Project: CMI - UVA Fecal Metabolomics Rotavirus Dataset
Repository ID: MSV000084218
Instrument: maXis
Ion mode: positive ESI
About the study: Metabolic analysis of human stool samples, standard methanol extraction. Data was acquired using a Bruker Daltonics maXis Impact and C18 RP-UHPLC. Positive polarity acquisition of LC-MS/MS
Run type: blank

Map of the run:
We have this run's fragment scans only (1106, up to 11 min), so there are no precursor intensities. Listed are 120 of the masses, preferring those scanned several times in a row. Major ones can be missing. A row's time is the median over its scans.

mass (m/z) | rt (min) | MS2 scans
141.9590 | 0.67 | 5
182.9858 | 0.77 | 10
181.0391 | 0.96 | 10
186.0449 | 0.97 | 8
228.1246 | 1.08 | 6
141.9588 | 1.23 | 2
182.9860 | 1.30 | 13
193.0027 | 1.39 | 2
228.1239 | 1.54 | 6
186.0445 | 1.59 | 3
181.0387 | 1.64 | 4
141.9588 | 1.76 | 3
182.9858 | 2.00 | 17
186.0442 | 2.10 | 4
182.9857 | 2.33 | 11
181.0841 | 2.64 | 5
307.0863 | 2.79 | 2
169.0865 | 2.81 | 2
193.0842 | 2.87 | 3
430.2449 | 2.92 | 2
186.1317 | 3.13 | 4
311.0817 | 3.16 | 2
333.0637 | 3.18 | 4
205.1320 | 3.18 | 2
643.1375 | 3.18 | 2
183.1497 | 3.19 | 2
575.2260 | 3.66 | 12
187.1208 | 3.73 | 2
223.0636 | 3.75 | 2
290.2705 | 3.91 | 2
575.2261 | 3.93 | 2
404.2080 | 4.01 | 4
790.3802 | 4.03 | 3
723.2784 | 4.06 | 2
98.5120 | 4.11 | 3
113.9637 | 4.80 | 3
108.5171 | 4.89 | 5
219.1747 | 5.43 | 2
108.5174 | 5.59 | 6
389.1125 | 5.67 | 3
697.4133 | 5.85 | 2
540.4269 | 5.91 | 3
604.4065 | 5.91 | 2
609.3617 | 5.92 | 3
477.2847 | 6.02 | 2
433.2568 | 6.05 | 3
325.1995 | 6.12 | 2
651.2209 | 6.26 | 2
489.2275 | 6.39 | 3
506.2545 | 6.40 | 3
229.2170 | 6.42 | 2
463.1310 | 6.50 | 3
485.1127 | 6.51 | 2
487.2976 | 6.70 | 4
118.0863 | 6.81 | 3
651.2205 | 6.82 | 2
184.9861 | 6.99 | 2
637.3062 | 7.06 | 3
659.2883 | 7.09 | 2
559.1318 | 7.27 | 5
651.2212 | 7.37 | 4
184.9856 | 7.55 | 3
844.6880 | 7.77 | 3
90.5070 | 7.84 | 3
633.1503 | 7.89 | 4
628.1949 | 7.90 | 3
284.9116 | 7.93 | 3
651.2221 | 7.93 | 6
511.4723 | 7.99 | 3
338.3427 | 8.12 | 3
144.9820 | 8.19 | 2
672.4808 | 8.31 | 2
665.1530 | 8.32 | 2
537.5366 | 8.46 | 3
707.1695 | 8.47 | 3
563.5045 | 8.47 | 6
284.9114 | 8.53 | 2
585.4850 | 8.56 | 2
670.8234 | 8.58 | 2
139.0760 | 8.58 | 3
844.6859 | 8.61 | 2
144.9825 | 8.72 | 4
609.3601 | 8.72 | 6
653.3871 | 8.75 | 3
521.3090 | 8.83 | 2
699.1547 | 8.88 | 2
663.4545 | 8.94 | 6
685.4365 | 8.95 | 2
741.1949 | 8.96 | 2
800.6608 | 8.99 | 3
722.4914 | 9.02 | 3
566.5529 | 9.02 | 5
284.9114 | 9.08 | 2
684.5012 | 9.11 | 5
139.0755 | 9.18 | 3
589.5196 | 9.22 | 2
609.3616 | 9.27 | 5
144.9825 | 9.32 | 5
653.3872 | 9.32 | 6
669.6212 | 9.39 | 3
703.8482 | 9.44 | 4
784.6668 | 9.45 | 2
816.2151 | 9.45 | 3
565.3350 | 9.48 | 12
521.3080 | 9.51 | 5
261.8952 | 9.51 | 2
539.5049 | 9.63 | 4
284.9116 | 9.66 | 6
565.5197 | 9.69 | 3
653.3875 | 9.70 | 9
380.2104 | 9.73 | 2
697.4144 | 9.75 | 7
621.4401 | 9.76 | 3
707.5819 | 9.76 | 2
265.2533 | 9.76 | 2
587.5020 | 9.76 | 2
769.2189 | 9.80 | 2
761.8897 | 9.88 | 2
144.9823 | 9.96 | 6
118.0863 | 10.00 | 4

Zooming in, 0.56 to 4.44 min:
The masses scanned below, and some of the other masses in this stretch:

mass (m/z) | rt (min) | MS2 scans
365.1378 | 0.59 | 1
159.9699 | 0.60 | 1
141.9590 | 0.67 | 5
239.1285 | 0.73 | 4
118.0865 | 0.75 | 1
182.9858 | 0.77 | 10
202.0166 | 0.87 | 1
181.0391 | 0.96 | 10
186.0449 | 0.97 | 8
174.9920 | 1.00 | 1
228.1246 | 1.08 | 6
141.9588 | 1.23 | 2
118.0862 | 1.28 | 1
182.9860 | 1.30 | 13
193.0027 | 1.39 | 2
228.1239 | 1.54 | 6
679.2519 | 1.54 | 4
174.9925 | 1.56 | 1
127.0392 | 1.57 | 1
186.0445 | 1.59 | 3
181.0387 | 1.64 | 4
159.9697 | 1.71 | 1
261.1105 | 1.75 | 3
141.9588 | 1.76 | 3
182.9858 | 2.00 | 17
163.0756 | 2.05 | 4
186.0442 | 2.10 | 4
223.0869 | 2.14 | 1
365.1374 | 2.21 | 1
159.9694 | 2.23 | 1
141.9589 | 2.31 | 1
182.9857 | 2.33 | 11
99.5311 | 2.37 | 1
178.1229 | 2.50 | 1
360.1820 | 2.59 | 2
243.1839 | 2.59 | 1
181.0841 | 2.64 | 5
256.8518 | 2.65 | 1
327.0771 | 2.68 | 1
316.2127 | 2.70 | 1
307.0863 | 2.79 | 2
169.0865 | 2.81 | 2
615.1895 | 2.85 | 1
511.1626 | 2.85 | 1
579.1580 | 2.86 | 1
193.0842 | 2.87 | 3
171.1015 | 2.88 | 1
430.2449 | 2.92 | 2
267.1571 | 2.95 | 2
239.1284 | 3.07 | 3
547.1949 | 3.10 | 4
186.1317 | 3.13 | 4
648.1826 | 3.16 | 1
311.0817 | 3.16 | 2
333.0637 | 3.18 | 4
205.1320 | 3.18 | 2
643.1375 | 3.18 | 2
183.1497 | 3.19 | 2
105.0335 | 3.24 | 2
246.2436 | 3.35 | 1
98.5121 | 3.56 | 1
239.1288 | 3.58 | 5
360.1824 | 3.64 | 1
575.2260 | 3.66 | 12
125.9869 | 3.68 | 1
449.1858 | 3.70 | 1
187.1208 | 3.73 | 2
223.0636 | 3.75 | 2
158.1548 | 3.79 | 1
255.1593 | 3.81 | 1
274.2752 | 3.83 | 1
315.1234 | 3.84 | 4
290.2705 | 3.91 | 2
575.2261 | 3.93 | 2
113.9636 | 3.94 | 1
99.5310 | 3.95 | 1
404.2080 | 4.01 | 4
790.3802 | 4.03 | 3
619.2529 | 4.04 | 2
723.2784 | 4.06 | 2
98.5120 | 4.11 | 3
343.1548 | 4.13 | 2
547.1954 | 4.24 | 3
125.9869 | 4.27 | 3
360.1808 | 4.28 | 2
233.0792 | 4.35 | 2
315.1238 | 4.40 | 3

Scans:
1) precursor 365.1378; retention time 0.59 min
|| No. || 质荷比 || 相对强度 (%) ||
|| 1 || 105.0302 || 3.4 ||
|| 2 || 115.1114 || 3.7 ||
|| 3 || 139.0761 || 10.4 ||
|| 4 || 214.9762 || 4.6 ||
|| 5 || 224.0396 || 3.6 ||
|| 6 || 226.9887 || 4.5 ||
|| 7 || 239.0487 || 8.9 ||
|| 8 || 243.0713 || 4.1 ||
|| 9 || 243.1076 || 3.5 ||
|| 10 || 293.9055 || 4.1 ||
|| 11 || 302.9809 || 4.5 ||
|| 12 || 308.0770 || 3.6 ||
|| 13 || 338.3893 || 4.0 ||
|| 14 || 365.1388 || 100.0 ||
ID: Best ion formula, uncertain: C20H22NaO5+. This ion alone may not settle the call.

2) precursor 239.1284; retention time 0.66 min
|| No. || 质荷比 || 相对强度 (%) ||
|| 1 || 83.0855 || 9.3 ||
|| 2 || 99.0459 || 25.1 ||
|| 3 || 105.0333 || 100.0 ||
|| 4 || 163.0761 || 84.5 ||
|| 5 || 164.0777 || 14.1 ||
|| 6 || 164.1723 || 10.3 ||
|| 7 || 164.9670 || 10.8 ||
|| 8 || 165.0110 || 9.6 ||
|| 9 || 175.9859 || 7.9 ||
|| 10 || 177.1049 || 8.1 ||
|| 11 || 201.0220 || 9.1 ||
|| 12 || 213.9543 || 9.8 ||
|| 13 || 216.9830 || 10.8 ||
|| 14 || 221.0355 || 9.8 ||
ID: C13H19O4+; most likely C13H18O4 as [M+H]+. No structure assigned. (p = 0.78). Class: Benzene and substituted derivatives.
Peak formulas, by exact mass:
163.0761: C10H11O2+ (loss of C3H8O2)
105.0333: C7H5O+
83.0855: C6H11+

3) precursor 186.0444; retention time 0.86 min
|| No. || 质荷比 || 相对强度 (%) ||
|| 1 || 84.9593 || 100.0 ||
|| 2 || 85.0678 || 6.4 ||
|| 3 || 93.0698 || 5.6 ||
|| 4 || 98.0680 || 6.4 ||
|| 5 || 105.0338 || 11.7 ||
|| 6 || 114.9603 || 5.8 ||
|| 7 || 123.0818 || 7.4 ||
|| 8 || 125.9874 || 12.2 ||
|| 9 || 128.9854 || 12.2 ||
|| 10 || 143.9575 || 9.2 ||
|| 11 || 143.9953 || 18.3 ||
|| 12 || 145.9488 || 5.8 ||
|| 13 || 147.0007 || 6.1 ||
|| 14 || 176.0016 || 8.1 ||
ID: Not annotated.

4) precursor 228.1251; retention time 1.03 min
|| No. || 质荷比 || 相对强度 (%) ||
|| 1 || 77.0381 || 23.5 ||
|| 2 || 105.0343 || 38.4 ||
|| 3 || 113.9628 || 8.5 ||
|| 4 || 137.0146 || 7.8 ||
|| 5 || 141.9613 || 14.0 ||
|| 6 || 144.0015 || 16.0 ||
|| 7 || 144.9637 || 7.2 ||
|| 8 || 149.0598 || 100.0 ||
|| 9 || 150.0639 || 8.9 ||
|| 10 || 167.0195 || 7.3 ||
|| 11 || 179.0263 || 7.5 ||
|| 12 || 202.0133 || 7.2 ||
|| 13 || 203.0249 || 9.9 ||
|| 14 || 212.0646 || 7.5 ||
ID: Composition C11H18NO4+; not identified further. This scan alone may not settle the call. (p = 0.95).
Ranked candidates for C11H14O4 [M+NH4]+:
2-(2-Hydroxyethoxy)ethyl benzoate, O=C(OCCOCCO)c1ccccc1 (0.13)
none of these (0.87)
Peak formulas, by exact mass:
149.0598: C9H9O2+
105.0343: C7H5O+
77.0381: C6H5+

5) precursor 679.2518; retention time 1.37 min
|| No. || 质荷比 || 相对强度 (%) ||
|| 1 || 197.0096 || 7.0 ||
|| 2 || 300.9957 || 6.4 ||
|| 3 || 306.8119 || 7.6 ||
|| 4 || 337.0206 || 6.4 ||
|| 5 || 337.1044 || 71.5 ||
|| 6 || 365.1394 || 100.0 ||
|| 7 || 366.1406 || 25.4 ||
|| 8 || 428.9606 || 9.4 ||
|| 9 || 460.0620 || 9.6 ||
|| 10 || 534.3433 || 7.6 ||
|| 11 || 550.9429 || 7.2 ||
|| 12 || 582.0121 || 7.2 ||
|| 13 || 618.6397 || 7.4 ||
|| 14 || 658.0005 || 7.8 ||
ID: Candidate ion formulas, none certain: C35H39N2O12+, score 0.12.

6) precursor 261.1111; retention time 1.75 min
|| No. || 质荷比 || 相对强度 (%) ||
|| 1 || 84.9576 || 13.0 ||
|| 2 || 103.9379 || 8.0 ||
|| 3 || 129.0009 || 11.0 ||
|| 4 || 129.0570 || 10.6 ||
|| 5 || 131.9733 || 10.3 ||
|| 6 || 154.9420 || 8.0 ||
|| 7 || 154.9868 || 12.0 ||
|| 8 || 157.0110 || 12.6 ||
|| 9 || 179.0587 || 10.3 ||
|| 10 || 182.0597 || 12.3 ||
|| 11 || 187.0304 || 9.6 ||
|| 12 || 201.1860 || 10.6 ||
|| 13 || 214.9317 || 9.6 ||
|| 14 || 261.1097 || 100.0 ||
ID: Best ion formula, uncertain: C13H18NaO4+. This ion alone may not settle the call. Some main peaks are unassigned, so the spectrum may be mixed.

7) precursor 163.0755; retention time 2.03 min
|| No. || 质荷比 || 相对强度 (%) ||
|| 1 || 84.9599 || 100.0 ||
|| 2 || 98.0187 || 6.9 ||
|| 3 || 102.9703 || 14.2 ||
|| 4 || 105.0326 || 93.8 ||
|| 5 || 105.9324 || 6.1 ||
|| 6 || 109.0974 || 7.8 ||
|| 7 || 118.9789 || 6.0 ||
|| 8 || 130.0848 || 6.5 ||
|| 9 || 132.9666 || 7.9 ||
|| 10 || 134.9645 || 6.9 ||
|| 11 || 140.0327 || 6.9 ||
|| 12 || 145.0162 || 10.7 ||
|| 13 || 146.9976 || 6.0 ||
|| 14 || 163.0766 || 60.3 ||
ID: Composition C10H11O2+; not identified further. This scan alone may not settle the call.

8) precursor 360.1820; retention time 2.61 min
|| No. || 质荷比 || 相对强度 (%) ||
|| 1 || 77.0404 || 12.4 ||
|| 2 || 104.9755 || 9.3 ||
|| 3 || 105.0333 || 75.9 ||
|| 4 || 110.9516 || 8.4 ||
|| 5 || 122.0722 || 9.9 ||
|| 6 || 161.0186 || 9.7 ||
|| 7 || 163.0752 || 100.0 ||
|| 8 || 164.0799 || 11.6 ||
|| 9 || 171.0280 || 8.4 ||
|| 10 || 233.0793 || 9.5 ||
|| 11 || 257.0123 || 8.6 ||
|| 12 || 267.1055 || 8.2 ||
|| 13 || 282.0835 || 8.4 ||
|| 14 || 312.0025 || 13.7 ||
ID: Composition C20H26NO5+; not identified further. (p = 0.96).
Peak formulas, by exact mass:
163.0752: C10H11O2+
105.0333: C7H5O+

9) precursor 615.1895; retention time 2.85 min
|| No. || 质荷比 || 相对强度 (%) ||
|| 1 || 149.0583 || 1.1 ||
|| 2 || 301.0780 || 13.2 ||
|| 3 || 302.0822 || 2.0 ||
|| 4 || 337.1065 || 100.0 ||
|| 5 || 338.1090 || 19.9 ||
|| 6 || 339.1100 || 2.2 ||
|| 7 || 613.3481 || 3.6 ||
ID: Candidate ion formulas, none certain: C22H35N2O18+, score 0.34.

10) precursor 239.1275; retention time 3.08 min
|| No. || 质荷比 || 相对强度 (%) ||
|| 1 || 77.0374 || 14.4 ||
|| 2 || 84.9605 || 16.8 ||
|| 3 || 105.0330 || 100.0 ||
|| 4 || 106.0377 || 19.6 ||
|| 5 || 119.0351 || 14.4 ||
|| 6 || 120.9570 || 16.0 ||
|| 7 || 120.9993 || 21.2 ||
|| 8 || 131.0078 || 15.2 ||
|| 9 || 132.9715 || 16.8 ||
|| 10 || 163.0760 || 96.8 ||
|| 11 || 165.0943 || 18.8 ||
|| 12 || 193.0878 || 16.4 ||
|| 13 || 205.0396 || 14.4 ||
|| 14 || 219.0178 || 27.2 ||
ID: Best ion formula, uncertain: C13H19O4+. This scan alone may not settle the call.

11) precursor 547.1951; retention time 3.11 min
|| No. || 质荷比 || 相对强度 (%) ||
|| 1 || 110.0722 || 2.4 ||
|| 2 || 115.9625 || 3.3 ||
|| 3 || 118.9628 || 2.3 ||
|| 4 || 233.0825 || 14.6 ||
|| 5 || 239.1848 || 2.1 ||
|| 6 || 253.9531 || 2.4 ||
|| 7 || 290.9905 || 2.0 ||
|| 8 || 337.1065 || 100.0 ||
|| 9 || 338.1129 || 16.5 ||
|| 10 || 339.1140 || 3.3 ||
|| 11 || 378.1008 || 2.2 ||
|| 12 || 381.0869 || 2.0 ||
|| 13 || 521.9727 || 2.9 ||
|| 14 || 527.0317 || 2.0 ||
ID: Candidate ion formulas, none certain: C27H35N2O6S2+, score 0.09.

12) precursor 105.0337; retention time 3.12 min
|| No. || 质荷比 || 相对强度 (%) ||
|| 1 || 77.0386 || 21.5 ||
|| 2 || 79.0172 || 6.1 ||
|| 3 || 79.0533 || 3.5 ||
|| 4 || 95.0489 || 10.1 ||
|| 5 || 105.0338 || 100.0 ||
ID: Best ion formula, uncertain: C7H5O+. (p = 0.54).
Peak formulas, by exact mass:
105.0338: C7H5O+ (precursor)
79.0172: C5H3O+ (loss of C2H2)
77.0386: C6H5+ (loss of CO)

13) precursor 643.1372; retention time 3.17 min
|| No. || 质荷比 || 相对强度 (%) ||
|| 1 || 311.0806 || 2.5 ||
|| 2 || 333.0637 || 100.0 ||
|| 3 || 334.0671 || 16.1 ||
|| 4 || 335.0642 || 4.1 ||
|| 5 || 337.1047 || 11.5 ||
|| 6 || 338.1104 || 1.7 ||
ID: Composition C24H28N8NaO8S2+; not identified further. (p = 0.98)

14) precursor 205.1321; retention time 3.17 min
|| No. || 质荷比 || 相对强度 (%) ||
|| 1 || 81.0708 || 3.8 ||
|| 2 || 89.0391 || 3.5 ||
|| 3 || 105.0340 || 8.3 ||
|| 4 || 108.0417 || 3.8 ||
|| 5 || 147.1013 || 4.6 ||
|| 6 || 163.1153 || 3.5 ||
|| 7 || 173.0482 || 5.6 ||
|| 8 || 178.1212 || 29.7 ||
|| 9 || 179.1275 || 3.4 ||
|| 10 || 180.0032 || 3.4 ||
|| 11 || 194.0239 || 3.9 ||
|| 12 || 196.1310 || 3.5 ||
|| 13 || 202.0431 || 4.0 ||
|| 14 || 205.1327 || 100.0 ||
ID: C10H18N2NaO+; most likely C10H18N2O as [M+Na]+. No structure assigned. This ion alone may not settle the call. (p = 0.93).
Peak formulas, by exact mass:
205.1327: C10H18N2NaO+ (precursor)
178.1212: C9H17NNaO+ (loss of HCN)
108.0417: C4H7NNaO+ (loss of C6H11N)
105.0340: C7H5O+
89.0391: C7H5+
81.0708: C6H9+

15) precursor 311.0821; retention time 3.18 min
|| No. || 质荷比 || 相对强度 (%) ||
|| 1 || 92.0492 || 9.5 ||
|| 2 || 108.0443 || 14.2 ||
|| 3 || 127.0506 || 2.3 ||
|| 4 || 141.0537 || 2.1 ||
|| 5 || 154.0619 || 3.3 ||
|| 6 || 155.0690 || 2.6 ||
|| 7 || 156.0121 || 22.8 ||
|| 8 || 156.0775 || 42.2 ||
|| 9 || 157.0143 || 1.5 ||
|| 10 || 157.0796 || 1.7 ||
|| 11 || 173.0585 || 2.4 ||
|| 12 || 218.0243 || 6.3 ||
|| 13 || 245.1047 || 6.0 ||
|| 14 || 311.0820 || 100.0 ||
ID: [M+H]+ of Sulfadimethoxine (C12H14N4O4S); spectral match. O=S(=O)(Nc1cc(OC)nc(OC)n1)c1ccc(N)cc1 Alternative with the same formula: Sulfadoxine (COc1ncnc(NS(=O)(=O)c2ccc(N)cc2)c1OC). (Benzene and substituted derivatives).
Peak formulas, by exact mass:
311.0820: C12H15N4O4S+ (precursor)
245.1047: C12H13N4O2+ (loss of H2O2S)
218.0243: C6H8N3O4S+ (loss of C6H7N)
156.0775: C6H10N3O2+
156.0121: C6H6NO2S+
154.0619: C6H8N3O2+
127.0506: C5H7N2O2+
108.0443: C6H6NO+
92.0492: C6H6N+

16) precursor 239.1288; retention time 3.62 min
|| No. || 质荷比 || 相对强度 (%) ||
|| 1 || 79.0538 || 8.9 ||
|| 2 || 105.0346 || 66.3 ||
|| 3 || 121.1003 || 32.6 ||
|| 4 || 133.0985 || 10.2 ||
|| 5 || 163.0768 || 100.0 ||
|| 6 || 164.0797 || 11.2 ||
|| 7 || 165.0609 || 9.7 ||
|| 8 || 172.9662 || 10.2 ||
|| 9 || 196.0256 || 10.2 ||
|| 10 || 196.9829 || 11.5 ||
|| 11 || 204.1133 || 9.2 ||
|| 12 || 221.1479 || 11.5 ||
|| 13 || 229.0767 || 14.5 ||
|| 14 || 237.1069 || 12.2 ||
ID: Composition C13H19O4+; not identified further. This scan alone may not settle the call.

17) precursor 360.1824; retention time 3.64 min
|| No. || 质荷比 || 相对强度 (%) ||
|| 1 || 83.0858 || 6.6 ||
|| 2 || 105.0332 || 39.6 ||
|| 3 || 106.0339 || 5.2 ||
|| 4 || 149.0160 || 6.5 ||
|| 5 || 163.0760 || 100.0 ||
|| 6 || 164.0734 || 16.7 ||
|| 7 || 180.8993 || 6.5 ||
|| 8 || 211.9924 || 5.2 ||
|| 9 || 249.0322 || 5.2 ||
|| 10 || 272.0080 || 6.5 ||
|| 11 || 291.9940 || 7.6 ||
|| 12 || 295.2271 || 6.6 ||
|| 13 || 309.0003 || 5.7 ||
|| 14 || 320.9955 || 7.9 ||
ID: Composition C20H26NO5+; not identified further. (p = 0.97).
Peak formulas, by exact mass:
163.0760: C10H11O2+
105.0332: C7H5O+
83.0858: C6H11+

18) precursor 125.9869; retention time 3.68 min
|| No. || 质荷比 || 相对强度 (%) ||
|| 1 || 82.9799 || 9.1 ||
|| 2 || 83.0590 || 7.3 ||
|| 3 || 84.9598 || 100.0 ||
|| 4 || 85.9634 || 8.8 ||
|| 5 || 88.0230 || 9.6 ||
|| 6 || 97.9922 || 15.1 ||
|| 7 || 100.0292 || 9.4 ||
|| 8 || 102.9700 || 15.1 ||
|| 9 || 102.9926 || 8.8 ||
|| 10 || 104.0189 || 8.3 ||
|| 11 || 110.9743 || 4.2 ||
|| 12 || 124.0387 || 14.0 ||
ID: Reads as inorganic or metal-containing ion. (p = 0.80)

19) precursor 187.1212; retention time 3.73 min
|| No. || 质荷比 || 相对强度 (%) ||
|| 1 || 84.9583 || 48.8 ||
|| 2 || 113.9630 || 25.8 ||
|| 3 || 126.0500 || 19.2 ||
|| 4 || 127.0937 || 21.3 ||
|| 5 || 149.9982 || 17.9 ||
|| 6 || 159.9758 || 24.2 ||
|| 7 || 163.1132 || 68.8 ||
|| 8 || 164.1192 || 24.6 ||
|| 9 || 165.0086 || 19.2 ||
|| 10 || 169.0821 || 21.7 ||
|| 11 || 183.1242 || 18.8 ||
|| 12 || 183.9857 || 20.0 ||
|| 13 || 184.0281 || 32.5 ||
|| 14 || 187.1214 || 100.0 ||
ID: Unassigned.

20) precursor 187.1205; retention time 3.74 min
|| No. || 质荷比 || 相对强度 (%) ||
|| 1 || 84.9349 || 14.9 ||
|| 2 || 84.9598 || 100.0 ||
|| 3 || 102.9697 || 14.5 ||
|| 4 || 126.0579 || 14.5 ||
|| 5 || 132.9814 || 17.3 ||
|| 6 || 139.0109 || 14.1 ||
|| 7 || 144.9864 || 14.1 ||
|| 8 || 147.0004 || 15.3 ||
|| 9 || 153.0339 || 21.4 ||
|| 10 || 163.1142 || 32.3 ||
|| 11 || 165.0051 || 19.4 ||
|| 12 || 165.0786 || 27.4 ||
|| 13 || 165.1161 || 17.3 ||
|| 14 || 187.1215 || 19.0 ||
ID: Not annotated.

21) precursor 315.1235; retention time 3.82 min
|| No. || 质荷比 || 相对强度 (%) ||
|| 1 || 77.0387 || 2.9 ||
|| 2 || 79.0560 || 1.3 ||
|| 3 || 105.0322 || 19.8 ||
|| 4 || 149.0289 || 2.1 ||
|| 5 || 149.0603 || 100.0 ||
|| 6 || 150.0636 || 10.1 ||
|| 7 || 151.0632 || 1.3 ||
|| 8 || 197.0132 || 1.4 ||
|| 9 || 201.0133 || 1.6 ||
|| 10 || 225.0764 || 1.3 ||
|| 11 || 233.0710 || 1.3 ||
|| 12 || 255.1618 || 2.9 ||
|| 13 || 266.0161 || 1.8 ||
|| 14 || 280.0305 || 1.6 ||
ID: [M+H]+ of C18H18O5; a weak lead is Diethylene glycol dibenzoate, O=C(OCCOCCOC(=O)c1ccccc1)c1ccccc1 or something close to it. This scan alone may not settle the call. (p = 0.69).
Ranked candidates for C18H18O5 [M+H]+:
Diethylene glycol dibenzoate, O=C(OCCOCCOC(=O)c1ccccc1)c1ccccc1 (0.47)
none of these (0.53)
Peak formulas, by exact mass:
149.0603: C9H9O2+

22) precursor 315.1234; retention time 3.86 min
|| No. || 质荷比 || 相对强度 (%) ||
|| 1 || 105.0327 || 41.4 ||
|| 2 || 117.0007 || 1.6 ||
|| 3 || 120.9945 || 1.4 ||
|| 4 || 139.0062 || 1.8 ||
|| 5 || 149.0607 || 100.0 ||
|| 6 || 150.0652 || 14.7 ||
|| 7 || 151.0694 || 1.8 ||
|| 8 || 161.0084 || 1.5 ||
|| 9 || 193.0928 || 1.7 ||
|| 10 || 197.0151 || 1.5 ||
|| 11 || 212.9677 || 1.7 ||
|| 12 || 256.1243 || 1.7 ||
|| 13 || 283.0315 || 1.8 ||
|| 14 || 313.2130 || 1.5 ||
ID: [M+H]+ of C18H18O5, probably Diethylene glycol dibenzoate, O=C(OCCOCCOC(=O)c1ccccc1)c1ccccc1. This scan alone may not settle the call. (p = 0.87).
Ranked candidates for C18H18O5 [M+H]+:
Diethylene glycol dibenzoate, O=C(OCCOCCOC(=O)c1ccccc1)c1ccccc1 (0.87)
none of these (0.13)
Peak formulas, by exact mass:
149.0607: C9H9O2+

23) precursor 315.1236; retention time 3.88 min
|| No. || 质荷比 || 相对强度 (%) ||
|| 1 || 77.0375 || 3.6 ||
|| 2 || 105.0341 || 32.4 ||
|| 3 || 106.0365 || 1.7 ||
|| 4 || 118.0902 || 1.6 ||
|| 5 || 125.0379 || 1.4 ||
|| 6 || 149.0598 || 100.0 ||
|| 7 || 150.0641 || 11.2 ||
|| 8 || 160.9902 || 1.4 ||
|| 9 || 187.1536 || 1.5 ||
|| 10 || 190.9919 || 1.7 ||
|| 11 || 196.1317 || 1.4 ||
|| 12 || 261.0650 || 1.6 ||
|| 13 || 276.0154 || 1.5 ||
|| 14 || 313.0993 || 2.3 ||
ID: [M+H]+ of C18H18O5, probably Diethylene glycol dibenzoate, O=C(OCCOCCOC(=O)c1ccccc1)c1ccccc1. This scan alone may not settle the call. (p = 0.87).
Ranked candidates for C18H18O5 [M+H]+:
Diethylene glycol dibenzoate, O=C(OCCOCCOC(=O)c1ccccc1)c1ccccc1 (0.87)
none of these (0.13)
Peak formulas, by exact mass:
149.0598: C9H9O2+
105.0341: C7H5O+ benzoyl

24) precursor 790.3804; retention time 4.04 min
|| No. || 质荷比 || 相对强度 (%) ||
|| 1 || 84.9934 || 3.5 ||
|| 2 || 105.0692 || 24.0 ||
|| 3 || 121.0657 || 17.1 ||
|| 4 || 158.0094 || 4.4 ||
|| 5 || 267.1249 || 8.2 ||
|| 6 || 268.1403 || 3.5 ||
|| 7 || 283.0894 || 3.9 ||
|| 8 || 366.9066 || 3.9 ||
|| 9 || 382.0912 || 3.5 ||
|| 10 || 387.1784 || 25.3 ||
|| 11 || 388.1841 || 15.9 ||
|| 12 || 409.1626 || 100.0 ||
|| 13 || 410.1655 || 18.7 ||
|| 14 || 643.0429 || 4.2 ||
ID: Best ion formula, uncertain: C44H56NO12+. This ion alone may not settle the call.

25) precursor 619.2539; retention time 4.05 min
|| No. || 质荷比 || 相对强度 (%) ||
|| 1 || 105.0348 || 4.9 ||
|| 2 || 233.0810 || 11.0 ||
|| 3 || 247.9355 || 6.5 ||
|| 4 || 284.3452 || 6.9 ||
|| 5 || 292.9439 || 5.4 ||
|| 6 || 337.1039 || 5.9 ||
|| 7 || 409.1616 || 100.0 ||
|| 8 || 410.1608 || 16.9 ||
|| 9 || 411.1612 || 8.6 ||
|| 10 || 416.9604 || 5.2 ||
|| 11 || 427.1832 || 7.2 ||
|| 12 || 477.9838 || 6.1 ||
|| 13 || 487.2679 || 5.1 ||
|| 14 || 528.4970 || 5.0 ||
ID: Best ion formula, uncertain: C33H40NaO10+. (p = 0.63).
Peak formulas, by exact mass:
409.1616: C22H26NaO6+
233.0810: C13H13O4+

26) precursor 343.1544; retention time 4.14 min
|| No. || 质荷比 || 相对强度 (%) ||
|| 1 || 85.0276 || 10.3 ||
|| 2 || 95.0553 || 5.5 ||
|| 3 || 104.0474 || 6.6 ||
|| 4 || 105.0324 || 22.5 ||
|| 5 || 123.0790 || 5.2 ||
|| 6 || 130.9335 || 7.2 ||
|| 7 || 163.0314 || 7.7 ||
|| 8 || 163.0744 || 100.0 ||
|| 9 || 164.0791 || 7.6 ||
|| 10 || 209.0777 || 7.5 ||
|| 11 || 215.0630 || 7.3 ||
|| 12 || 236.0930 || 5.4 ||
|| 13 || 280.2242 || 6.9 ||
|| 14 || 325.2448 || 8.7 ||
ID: Composition C20H23O5+; not identified further.

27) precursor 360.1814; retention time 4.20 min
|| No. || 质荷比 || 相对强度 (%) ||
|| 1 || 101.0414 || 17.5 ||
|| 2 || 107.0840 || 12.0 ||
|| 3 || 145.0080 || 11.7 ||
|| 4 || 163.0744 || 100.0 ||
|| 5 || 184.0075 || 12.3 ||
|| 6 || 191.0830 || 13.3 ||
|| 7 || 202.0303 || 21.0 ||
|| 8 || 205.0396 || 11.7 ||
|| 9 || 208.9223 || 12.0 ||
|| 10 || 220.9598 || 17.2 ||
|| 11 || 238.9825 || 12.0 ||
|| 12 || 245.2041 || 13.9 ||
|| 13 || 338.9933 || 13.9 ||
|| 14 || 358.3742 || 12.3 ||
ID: Best ion formula, uncertain: C20H26NO5+. Some main peaks are unassigned, so the spectrum may be mixed.

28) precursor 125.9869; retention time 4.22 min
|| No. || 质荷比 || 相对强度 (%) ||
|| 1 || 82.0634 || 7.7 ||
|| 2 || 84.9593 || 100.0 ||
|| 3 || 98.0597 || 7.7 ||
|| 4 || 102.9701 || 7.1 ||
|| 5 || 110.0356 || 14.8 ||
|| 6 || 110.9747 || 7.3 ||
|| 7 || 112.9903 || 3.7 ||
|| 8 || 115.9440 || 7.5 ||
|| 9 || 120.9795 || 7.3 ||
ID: Reads as calcium adduct ion (CaC3H4NO2+). (p = 0.65)

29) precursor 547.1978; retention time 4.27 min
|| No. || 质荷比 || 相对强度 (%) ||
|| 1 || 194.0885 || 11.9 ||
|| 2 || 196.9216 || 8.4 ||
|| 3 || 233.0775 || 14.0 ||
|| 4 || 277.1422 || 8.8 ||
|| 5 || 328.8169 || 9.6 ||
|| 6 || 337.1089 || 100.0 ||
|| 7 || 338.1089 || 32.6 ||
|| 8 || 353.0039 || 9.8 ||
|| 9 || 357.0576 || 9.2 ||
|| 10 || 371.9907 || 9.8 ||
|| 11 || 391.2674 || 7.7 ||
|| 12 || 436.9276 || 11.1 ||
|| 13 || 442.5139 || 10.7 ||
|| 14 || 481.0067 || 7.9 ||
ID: Best ion formula, uncertain: C31H31O9+. (p = 0.57).
Peak formulas, by exact mass:
337.1089: C20H17O5+

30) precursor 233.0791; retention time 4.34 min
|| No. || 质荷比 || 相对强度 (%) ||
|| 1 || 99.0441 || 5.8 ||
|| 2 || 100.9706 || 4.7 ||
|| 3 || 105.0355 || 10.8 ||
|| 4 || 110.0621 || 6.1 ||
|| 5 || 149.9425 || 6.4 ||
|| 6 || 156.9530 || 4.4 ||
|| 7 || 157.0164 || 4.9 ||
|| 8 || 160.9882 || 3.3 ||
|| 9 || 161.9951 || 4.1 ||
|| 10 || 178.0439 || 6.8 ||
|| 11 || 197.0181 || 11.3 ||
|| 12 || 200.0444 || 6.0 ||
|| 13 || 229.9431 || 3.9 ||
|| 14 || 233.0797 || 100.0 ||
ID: Best ion formula, uncertain: C11H14NaO4+. This scan alone may not settle the call.

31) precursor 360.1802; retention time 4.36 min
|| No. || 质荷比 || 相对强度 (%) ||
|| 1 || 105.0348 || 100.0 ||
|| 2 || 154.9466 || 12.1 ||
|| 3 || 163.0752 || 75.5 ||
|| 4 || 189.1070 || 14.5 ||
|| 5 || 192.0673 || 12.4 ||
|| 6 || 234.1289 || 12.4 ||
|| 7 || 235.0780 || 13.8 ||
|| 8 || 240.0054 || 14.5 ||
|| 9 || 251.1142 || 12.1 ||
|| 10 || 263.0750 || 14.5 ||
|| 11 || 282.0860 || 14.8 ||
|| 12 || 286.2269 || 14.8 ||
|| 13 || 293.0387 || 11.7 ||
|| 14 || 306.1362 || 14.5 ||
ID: Best ion formula, uncertain: C20H26NO5+. This scan alone may not settle the call.

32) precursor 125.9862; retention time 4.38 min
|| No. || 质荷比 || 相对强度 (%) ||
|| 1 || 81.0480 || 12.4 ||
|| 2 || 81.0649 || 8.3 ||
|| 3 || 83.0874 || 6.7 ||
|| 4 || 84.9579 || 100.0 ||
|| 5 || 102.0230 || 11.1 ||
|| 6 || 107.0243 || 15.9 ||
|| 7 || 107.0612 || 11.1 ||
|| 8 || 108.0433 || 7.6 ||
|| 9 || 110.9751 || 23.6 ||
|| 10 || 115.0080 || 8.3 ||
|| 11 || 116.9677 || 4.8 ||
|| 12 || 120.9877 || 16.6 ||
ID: Reads as inorganic or metal-containing ion. This scan alone may not settle the call. (p = 0.53)

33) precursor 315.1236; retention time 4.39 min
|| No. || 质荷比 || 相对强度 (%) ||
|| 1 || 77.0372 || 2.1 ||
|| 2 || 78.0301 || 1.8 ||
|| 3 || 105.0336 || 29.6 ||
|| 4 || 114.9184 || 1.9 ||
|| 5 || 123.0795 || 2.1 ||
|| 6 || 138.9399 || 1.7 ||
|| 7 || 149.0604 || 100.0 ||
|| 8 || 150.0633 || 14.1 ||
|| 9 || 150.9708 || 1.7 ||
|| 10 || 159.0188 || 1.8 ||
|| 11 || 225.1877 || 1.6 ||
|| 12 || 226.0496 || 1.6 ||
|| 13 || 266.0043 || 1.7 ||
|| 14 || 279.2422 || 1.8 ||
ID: [M+H]+ of C18H18O5; a weak lead is Diethylene glycol dibenzoate, O=C(OCCOCCOC(=O)c1ccccc1)c1ccccc1 or something close to it. This scan alone may not settle the call. (p = 0.54).
Ranked candidates for C18H18O5 [M+H]+:
Diethylene glycol dibenzoate, O=C(OCCOCCOC(=O)c1ccccc1)c1ccccc1 (0.46)
none of these (0.54)
Peak formulas, by exact mass:
149.0604: C9H9O2+
105.0336: C7H5O+

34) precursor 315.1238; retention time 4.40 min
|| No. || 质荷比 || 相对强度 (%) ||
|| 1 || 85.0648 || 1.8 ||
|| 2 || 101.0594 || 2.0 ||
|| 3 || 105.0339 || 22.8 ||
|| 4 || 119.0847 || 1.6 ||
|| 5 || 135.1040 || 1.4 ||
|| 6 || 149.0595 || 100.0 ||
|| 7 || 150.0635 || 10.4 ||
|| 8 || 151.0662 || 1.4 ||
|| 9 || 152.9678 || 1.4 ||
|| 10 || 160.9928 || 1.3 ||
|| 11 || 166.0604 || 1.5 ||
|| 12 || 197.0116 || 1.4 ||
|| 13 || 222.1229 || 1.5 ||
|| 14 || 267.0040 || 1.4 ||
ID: [M+H]+ of C18H18O5; a weak lead is Diethylene glycol dibenzoate, O=C(OCCOCCOC(=O)c1ccccc1)c1ccccc1 or something close to it. This scan alone may not settle the call. (p = 0.54).
Ranked candidates for C18H18O5 [M+H]+:
Diethylene glycol dibenzoate, O=C(OCCOCCOC(=O)c1ccccc1)c1ccccc1 (0.46)
none of these (0.54)
Peak formulas, by exact mass:
149.0595: C9H9O2+
105.0339: C7H5O+

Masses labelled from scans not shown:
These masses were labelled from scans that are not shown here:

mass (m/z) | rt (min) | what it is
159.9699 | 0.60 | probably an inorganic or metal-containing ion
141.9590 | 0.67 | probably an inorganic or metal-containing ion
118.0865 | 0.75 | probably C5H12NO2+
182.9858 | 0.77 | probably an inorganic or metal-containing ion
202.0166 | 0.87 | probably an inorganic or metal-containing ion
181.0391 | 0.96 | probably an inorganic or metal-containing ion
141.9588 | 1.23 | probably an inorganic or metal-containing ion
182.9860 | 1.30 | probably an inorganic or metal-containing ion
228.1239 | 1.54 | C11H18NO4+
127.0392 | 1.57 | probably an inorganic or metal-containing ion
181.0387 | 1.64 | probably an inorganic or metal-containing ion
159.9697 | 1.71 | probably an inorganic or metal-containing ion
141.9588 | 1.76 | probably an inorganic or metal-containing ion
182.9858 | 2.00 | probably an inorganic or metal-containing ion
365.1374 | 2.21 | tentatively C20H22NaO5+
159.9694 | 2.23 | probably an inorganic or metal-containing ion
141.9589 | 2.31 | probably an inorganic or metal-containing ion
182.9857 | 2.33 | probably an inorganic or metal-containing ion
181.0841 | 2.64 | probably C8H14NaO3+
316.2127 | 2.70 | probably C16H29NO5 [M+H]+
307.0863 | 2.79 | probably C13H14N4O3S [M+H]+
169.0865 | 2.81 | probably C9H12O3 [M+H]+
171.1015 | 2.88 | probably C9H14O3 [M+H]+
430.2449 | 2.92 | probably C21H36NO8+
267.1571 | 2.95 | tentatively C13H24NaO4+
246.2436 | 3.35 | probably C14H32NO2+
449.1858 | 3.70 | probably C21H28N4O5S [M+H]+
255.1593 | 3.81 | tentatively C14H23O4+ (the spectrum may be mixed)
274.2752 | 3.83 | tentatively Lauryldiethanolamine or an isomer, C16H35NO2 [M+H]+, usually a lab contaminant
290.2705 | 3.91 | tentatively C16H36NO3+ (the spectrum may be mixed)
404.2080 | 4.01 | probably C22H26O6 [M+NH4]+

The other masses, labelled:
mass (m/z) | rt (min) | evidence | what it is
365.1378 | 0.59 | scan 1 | tentatively C20H22NaO5+
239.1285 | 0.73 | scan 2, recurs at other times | probably C13H18O4 [M+H]+ (perhaps background, or a peak's tail)
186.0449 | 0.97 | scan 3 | unassigned
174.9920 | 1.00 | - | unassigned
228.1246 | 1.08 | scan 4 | probably C11H18NO4+
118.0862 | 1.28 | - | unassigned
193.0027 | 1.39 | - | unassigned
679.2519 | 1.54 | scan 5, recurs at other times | unassigned (perhaps background, or a peak's tail)
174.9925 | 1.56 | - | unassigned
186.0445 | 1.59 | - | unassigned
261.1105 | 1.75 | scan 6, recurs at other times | tentatively C13H18NaO4+ (the spectrum may be mixed) (perhaps background, or a peak's tail)
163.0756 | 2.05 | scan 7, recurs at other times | probably C10H11O2+ (perhaps background, or a peak's tail)
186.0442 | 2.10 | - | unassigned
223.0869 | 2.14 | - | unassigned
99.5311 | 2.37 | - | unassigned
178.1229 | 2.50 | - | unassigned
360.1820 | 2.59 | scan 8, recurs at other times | C20H26NO5+ (perhaps background, or a peak's tail)
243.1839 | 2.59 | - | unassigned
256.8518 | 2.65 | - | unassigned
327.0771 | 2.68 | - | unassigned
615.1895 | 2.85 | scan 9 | unassigned
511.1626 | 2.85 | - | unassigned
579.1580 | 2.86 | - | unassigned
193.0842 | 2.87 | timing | probably [M+Na]+ of the molecule that gives 171.1015 (C9H14O3)
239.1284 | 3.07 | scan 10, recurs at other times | tentatively C13H19O4+ (perhaps background, or a peak's tail)
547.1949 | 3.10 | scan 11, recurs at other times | unassigned (perhaps background, or a peak's tail)
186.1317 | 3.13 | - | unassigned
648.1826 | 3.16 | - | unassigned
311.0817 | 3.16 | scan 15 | putatively Sulfadimethoxine or an isomer, C12H14N4O4S [M+H]+, often an added standard
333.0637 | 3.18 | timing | probably [M+Na]+ of the molecule that gives 311.0817 (putatively Sulfadimethoxine or an isomer), often an added standard
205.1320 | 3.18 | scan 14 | probably C10H18N2O [M+Na]+
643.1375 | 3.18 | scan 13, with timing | probably [2M+Na]+ of the molecule that gives 311.0817 (putatively Sulfadimethoxine or an isomer), often an added standard
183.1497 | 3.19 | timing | probably [M+H]+ of the molecule that gives 205.1320 (C10H18N2O)
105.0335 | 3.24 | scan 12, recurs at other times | tentatively C7H5O+ (perhaps background, or a peak's tail)
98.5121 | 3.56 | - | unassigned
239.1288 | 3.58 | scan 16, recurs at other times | probably C13H19O4+ (perhaps background, or a peak's tail)
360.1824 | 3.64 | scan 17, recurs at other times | C20H26NO5+ (perhaps background, or a peak's tail)
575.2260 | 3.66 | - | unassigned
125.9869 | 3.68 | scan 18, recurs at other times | probably an inorganic or metal-containing ion (perhaps background, or a peak's tail)
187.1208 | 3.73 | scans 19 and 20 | unassigned
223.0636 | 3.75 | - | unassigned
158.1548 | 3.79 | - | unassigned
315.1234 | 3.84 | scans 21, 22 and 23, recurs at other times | likely Diethylene glycol dibenzoate, C18H18O5 [M+H]+, usually a lab contaminant (perhaps background, or a peak's tail)
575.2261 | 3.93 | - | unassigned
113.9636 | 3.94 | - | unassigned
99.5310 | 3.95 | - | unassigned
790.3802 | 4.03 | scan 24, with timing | probably [2M+NH4]+ of the molecule that gives 404.2080 (C22H26O6)
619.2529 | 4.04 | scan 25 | tentatively C33H40NaO10+
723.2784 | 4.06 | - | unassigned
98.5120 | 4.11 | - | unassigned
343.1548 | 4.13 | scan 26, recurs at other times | probably C20H23O5+ (perhaps background, or a peak's tail)
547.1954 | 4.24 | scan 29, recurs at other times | tentatively C31H31O9+ (perhaps background, or a peak's tail)
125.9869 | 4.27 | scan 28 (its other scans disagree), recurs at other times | probably a calcium adduct ion (perhaps background, or a peak's tail)
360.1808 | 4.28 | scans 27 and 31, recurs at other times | tentatively C20H26NO5+ (the spectrum may be mixed) (perhaps background, or a peak's tail)
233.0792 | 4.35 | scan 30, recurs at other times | tentatively C11H14NaO4+ (perhaps background, or a peak's tail)
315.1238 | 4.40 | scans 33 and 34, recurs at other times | tentatively Diethylene glycol dibenzoate or an isomer, C18H18O5 [M+H]+, usually a lab contaminant (perhaps background, or a peak's tail)

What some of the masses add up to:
- At 2.88 min, 2 masses probably come from one molecule, C9H14O3: 171.1015 [M+H]+ and 193.0842 [M+Na]+.
- At 3.16 min, 3 masses probably come from one molecule, putatively Sulfadimethoxine or an isomer (C12H14N4O4S), often an added standard: 311.0817 [M+H]+, 333.0637 [M+Na]+ and 643.1375 [2M+Na]+.
- At 3.18 min, 2 masses probably come from one molecule, C10H18N2O: 205.1320 [M+Na]+ and 183.1497 [M+H]+.
- At 4.01 min, 2 masses probably come from one molecule, C22H26O6: 404.2080 [M+NH4]+ and 790.3802 [2M+NH4]+.